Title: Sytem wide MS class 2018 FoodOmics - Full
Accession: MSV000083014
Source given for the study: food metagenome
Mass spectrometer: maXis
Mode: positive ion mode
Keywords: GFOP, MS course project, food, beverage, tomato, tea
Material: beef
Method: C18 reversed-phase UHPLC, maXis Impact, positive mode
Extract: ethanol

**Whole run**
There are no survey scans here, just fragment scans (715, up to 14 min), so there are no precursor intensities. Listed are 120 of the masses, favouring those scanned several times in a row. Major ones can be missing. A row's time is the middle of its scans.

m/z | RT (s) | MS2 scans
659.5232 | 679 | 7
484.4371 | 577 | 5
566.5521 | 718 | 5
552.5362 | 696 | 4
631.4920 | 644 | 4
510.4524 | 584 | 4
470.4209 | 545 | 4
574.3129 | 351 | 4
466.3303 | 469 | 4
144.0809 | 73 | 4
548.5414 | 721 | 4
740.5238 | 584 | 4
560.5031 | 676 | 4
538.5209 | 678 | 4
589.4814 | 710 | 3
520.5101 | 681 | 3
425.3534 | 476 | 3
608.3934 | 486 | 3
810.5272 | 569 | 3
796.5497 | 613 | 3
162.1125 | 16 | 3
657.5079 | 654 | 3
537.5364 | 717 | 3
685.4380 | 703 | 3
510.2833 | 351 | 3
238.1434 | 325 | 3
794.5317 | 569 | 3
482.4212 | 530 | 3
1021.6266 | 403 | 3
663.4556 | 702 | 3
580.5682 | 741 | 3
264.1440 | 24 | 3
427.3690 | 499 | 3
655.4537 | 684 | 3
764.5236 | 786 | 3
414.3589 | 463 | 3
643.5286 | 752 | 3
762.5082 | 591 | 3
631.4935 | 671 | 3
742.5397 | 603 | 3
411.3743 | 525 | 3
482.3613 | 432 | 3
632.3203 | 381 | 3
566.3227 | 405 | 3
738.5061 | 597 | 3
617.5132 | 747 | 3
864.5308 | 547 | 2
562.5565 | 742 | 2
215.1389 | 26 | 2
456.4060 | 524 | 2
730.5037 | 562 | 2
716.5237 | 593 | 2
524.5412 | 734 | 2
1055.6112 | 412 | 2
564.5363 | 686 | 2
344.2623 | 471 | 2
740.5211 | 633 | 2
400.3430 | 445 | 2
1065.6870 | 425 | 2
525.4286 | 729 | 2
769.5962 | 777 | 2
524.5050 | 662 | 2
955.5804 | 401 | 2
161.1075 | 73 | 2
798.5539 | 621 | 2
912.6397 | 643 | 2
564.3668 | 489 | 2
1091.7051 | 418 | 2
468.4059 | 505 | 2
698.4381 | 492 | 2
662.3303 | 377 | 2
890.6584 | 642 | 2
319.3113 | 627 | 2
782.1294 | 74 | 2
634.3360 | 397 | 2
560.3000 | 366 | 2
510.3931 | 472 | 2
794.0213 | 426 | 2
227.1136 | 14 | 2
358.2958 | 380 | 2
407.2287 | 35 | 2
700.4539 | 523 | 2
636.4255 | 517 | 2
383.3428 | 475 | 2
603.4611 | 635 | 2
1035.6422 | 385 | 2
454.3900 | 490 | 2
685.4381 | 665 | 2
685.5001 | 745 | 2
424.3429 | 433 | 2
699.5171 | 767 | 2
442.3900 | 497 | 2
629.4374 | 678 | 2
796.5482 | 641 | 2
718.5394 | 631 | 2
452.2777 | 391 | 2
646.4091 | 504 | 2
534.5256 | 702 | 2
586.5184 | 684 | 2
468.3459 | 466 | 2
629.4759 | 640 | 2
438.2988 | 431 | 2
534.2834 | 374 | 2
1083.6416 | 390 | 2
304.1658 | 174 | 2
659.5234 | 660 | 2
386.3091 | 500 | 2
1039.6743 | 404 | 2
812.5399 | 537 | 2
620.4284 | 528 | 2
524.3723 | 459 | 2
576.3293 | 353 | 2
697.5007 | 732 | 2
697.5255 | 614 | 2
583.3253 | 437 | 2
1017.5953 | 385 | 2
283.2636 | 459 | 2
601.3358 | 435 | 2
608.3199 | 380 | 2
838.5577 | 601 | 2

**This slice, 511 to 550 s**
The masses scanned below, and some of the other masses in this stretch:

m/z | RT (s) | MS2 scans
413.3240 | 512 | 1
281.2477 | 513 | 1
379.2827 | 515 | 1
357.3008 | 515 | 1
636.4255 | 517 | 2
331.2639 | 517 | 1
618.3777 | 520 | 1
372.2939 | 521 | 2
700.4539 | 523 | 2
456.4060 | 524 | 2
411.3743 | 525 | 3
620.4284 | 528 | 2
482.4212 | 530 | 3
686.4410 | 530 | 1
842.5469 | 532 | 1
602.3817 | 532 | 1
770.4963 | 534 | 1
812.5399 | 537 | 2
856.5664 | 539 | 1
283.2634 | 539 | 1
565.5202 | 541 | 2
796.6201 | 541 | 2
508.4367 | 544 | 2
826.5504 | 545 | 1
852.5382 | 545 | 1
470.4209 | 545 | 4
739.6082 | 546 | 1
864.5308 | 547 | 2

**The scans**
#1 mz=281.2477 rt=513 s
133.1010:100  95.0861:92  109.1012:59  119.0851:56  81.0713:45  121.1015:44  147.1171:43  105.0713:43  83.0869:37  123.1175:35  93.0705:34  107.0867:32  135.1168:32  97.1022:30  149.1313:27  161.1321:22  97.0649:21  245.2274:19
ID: Ion formula C18H33O2+; adduct and structure open. (p = 1.00). Likely class: Fatty Acyls.
Peak formulas, by exact mass: 245.2274 = C18H29+ | 147.1171 = C11H15+ | 135.1168 = C10H15+ | 133.1010 = C10H13+ | 123.1175 = C9H15+ | 121.1015 = C9H13+ | 119.0851 = C9H11+ | 109.1012 = C8H13+ | 107.0867 = C8H11+ | 97.1022 = C7H13+ | 97.0649 = C6H9O+ | 95.0861 = C7H11+ | 93.0705 = C7H9+

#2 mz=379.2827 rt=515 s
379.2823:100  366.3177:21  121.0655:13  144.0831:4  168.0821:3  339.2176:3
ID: Ion formula C21H40NaO4+; adduct and structure open. This ion alone may not settle the call.

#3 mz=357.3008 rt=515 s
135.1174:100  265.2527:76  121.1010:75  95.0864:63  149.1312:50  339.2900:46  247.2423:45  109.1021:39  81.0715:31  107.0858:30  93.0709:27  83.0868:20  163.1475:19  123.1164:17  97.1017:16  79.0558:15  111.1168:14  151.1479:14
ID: [M+H]+ of MG 18:1, C21H40O4; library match, given at the level the spectrum supports. (monoacylglycerol).
Peak formulas, by exact mass: 339.2900 = C21H39O3+ | 265.2527 = C18H33O+ | 247.2423 = C18H31+ | 163.1475 = C12H19+ | 151.1479 = C11H19+ | 135.1174 = C10H15+ | 123.1164 = C9H15+ | 121.1010 = C9H13+ | 111.1168 = C8H15+ | 109.1021 = C8H13+ | 107.0858 = C8H11+ | 97.1017 = C7H13+ | 95.0864 = C7H11+ | 93.0709 = C7H9+

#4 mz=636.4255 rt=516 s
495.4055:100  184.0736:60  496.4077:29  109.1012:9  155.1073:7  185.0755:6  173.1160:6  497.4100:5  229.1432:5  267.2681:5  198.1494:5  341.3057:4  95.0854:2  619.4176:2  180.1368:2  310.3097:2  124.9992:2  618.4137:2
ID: Ion formula C32H63NO9P+; adduct and structure open. (p = 1.00). Likely class: Glycerophospholipids.
Peak formulas, by exact mass: 495.4055 = C30H55O5+ | 341.3057 = C21H41O3+ | 267.2681 = C18H35O+ | 229.1432 = C12H21O4+ | 198.1494 = C11H20NO2+ | 155.1073 = C9H15O2+ | 109.1012 = C8H13+

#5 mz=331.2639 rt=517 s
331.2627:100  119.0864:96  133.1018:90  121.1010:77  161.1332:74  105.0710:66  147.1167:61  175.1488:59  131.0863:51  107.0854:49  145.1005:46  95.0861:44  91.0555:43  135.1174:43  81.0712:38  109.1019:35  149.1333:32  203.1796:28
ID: Tentatively the lipid FA 22:4;O (C22H36O3, [M+H-H2O]+). (p = 0.83).
Peak formulas, by exact mass: 331.2627 = C22H35O2+ (precursor) | 203.1796 = C15H23+ | 175.1488 = C13H19+ | 161.1332 = C12H17+ | 149.1333 = C11H17+ | 147.1167 = C11H15+ | 145.1005 = C11H13+ | 135.1174 = C10H15+ | 133.1018 = C10H13+ | 131.0863 = C10H11+ | 121.1010 = C9H13+ | 119.0864 = C9H11+ | 109.1019 = C8H13+ | 107.0854 = C8H11+ | 105.0710 = C8H9+ | 95.0861 = C7H11+

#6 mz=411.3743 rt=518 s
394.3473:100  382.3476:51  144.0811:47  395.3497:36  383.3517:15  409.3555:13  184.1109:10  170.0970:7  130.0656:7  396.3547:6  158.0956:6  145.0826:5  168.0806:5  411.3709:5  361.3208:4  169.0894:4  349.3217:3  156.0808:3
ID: Likely formula C28H46N2 ([M+H]+, ion C28H47N2+). (p = 0.91). Likely class: Indoles and derivatives.
Ranked candidates for C28H46N2 [M+H]+: 45% 1-heptadecyl-2,3,4,9-tetrahydro-1H-pyrido[3,4-b]indole, CCCCCCCCCCCCCCCCCC1NCCc2c1[nH]c1ccccc21 | 3% CCCCCCCCCCCCCCCCC1(C)NCCc2c1[nH]c1ccccc21 (in silico) | 52% something else
Peak formulas, by exact mass: 411.3709 = C28H47N2+ (precursor) | 394.3473 = C28H44N+ | 382.3476 = C27H44N+ | 170.0970 = C12H12N+ | 168.0806 = C12H10N+ | 144.0811 = C10H10N+ | 130.0656 = C9H8N+

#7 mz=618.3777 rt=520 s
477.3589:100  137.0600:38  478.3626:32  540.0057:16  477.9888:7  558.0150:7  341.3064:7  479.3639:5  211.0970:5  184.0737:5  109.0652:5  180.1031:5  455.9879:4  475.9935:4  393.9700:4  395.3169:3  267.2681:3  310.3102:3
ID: Ion formula C31H57NO9P+; adduct and structure open. (p = 0.96). Likely class: Glycerophospholipids.
Peak formulas, by exact mass: 477.3589 = C29H49O5+ | 341.3064 = C21H41O3+ | 211.0970 = C11H15O4+ | 180.1031 = C10H14NO2+ | 137.0600 = C8H9O2+ | 109.0652 = C7H9O+

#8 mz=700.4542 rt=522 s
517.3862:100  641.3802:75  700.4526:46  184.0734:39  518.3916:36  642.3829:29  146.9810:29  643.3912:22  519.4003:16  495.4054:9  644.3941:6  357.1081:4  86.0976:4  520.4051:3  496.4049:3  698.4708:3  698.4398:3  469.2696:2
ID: Likely formula C35H68NO9P ([M+Na]+, ion C35H68NNaO9P+). (p = 0.97). Likely class: Glycerophospholipids.
Peak formulas, by exact mass: 700.4526 = C35H68NNaO9P+ (precursor) | 641.3802 = C32H59NaO9P+ | 517.3862 = C30H54NaO5+ | 146.9810 = C3HNO6+•

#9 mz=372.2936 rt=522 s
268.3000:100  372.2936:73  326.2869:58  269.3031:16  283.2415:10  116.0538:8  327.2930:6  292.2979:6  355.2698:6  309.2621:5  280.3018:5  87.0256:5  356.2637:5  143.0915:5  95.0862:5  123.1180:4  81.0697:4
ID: Likely formula C21H41NO2S ([M+H]+, ion C21H42NO2S+). (p = 0.94). Likely class: Carboxylic acids and derivatives.
Ranked candidates for C21H41NO2S [M+H]+: 22% CCCCCCCCCCCCCCCCCC1NC(C(=O)O)CS1 (in silico) | 78% something else
Peak formulas, by exact mass: 372.2936 = C21H42NO2S+ (precursor) | 356.2637 = C20H38NO2S+ | 326.2869 = C20H40NS+ | 309.2621 = C20H37S+ | 280.3018 = C19H38N+ | 268.3000 = C18H38N+ | 123.1180 = C9H15+ | 116.0538 = C5H10NS+ | 95.0862 = C7H11+ | 87.0256 = C4H7S+ | 81.0697 = C6H9+

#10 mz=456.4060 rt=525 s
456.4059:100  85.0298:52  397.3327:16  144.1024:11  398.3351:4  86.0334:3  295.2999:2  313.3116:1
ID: Level 3: CAR 20:0 | C27H53NO4 | [M+H]+.
Peak formulas, by exact mass: 456.4059 = C27H54NO4+ (precursor) | 397.3327 = C24H45O4+ | 295.2999 = C20H39O+ | 144.1024 = C7H14NO2+

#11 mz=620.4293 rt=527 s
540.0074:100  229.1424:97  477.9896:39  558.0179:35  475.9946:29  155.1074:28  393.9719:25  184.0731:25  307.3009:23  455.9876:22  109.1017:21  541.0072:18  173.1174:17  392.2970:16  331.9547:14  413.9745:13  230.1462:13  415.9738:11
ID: Small ions: 155.1074 C9H15O2+, 109.1017 C8H13+. No formula scored well. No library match.

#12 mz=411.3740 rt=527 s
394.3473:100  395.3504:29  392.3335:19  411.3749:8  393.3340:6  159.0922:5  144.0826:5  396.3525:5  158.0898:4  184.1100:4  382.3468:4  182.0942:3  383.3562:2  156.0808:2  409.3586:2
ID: Likely formula C28H46N2 ([M+H]+, ion C28H47N2+). (p = 0.88). Likely class: Indoles and derivatives. This scan alone may not settle the call.
Ranked candidates for C28H46N2 [M+H]+: 41% 1-heptadecyl-2,3,4,9-tetrahydro-1H-pyrido[3,4-b]indole, CCCCCCCCCCCCCCCCCC1NCCc2c1[nH]c1ccccc21 | 3% CCCCCCCCCCCCCCCCC1(C)NCCc2c1[nH]c1ccccc21 (in silico) | 56% something else
Peak formulas, by exact mass: 411.3749 = C28H47N2+ (precursor) | 394.3473 = C28H44N+ | 159.0922 = C10H11N2+

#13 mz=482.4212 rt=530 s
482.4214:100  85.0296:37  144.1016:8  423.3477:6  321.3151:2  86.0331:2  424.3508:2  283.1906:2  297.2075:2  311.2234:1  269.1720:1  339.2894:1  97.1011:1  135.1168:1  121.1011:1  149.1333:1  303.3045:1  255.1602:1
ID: Fragments are those of a acylcarnitine. Mass fits CAR 22:1, C29H55NO4, as [M+H]+. Double-bond position and branching are not determined.
Peak formulas, by exact mass: 482.4214 = C29H56NO4+ (precursor) | 423.3477 = C26H47O4+ | 321.3151 = C22H41O+ | 297.2075 = C17H29O4+ | 283.1906 = C16H27O4+ | 144.1016 = C7H14NO2+ | 85.0296 = C4H5O2+

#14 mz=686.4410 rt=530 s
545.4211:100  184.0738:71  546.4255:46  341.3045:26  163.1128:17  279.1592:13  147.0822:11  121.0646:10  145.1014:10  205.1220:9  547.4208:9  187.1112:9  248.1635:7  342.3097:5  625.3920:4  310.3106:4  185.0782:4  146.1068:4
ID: Ion formula probably C36H65NO9P+. This scan alone may not settle the call. (p = 0.75).
Peak formulas, by exact mass: 545.4211 = C34H57O5+ | 341.3045 = C21H41O3+ | 310.3106 = C20H40NO+ | 279.1592 = C16H23O4+ | 205.1220 = C13H17O2+ | 163.1128 = C11H15O+ | 145.1014 = C11H13+ | 121.0646 = C8H9O+

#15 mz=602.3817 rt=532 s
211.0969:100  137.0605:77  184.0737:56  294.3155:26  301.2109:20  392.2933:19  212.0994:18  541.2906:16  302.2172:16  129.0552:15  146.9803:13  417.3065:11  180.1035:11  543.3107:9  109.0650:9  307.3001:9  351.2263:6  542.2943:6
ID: Small ions: 137.0605 C8H9O2+, 129.0552 C6H9O3+, 109.0650 C7H9O+. No formula scored well. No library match.

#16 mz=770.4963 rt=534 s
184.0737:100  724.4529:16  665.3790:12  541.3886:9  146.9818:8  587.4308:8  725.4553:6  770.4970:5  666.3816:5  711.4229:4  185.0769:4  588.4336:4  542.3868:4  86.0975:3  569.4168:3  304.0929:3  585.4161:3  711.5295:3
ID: Probably PS 35:4, C41H72NO10P, as [M+H]+. (p = 0.76).
Peak formulas, by exact mass: 770.4970 = C41H73NO10P+ (precursor) | 711.4229 = C38H64O10P+

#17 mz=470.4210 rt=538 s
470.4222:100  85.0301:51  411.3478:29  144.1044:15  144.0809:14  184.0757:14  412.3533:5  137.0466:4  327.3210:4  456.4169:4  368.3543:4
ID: Ion formula C28H56NO4+; adduct and structure open. This scan alone may not settle the call.

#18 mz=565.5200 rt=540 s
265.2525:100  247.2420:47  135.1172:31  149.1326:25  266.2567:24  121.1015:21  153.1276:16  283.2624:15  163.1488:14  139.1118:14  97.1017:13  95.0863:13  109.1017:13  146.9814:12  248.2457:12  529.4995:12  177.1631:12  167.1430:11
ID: Ion formula C36H69O4+; adduct and structure open. (p = 1.00). Likely class: Fatty Acyls.
Peak formulas, by exact mass: 529.4995 = C36H65O2+ | 265.2525 = C18H33O+ | 247.2420 = C18H31+ | 167.1430 = C11H19O+ | 163.1488 = C12H19+ | 153.1276 = C10H17O+ | 149.1326 = C11H17+ | 139.1118 = C9H15O+ | 135.1172 = C10H15+ | 121.1015 = C9H13+ | 109.1017 = C8H13+ | 97.1017 = C7H13+ | 95.0863 = C7H11+

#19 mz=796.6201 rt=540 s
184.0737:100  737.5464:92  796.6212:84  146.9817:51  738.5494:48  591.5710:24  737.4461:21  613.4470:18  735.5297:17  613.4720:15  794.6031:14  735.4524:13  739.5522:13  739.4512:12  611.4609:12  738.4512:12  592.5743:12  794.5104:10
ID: Ion formula probably C44H88NNaO7P+. (p = 0.80). Likely class: Glycerophospholipids.
Peak formulas, by exact mass: 796.6212 = C44H88NNaO7P+ (precursor) | 737.5464 = C41H79NaO7P+ | 146.9817 = C2H5NaO4P+

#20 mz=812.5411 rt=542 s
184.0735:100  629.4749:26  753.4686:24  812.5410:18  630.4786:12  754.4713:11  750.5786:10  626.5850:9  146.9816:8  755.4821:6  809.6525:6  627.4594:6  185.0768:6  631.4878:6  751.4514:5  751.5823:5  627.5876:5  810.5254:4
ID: Ion formula probably C42H80NNaO10P+. (p = 0.62). Likely class: Glycerophospholipids.
Peak formulas, by exact mass: 812.5410 = C42H80NNaO10P+ (precursor) | 755.4821 = C39H73NaO10P+ | 753.4686 = C39H71NaO10P+ | 631.4878 = C39H68O4P+ | 627.5876 = C39H80O3P+ | 626.5850 = C40H77NNaO2+ | 146.9816 = C2H5NaO4P+

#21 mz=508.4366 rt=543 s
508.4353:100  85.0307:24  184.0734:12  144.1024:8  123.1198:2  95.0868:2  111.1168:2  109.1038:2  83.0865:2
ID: Small ions: 144.1024 C7H14NO2+, 111.1168 C8H15+. No formula scored well. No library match.

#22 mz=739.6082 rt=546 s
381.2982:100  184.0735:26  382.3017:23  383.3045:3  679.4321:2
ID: Ion formula C42H84NaO8+; adduct and structure open. (p = 0.96).
Peak formulas, by exact mass: 381.2982 = C21H42NaO4+

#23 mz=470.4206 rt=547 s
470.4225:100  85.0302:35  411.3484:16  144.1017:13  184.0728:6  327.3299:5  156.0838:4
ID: Ion formula C28H56NO4+; adduct and structure open. This scan alone may not settle the call.

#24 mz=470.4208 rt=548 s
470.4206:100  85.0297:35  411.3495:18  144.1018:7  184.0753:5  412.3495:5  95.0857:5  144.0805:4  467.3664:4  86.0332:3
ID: Lipid: CAR 21:0 (C28H55NO4, [M+H]+).
Peak formulas, by exact mass: 470.4206 = C28H56NO4+ (precursor) | 411.3495 = C25H47O4+ | 144.1018 = C7H14NO2+ | 144.0805 = C10H10N+ | 95.0857 = C7H11+

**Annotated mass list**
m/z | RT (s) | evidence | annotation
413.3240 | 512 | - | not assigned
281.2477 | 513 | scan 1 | C18H33O2+
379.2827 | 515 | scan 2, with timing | probably [M+Na]+ of the molecule that gives 357.3008 (putatively MG 18:1)
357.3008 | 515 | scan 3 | putatively MG 18:1, C21H40O4 [M+H]+
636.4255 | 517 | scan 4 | C32H63NO9P+
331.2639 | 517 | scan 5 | tentatively FA 22:4;O, C22H36O3 [M+H-H2O]+
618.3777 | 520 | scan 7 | C31H57NO9P+
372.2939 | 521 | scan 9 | probably C21H41NO2S [M+H]+
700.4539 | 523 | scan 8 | probably C35H68NO9P [M+Na]+
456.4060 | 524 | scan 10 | CAR 20:0, C27H53NO4 [M+H]+
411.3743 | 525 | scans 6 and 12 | probably C28H46N2 [M+H]+
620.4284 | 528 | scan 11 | not assigned
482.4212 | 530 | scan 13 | CAR 22:1, C29H55NO4 [M+H]+
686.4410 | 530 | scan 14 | tentatively C36H65NO9P+
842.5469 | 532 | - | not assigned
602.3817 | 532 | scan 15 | not assigned
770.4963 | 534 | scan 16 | likely PS 35:4, C41H72NO10P [M+H]+
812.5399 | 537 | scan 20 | tentatively C42H80NNaO10P+
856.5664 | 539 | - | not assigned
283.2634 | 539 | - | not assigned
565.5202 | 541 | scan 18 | C36H69O4+
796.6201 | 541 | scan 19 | tentatively C44H88NNaO7P+
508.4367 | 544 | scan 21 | not assigned
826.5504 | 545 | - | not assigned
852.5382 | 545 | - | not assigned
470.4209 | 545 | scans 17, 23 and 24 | CAR 21:0, C28H55NO4 [M+H]+
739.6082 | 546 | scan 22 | C42H84NaO8+
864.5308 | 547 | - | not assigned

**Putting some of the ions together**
- At 515 s, 2 masses probably come from one molecule, putatively MG 18:1 (C21H40O4): 357.3008 [M+H]+ and 379.2827 [M+Na]+.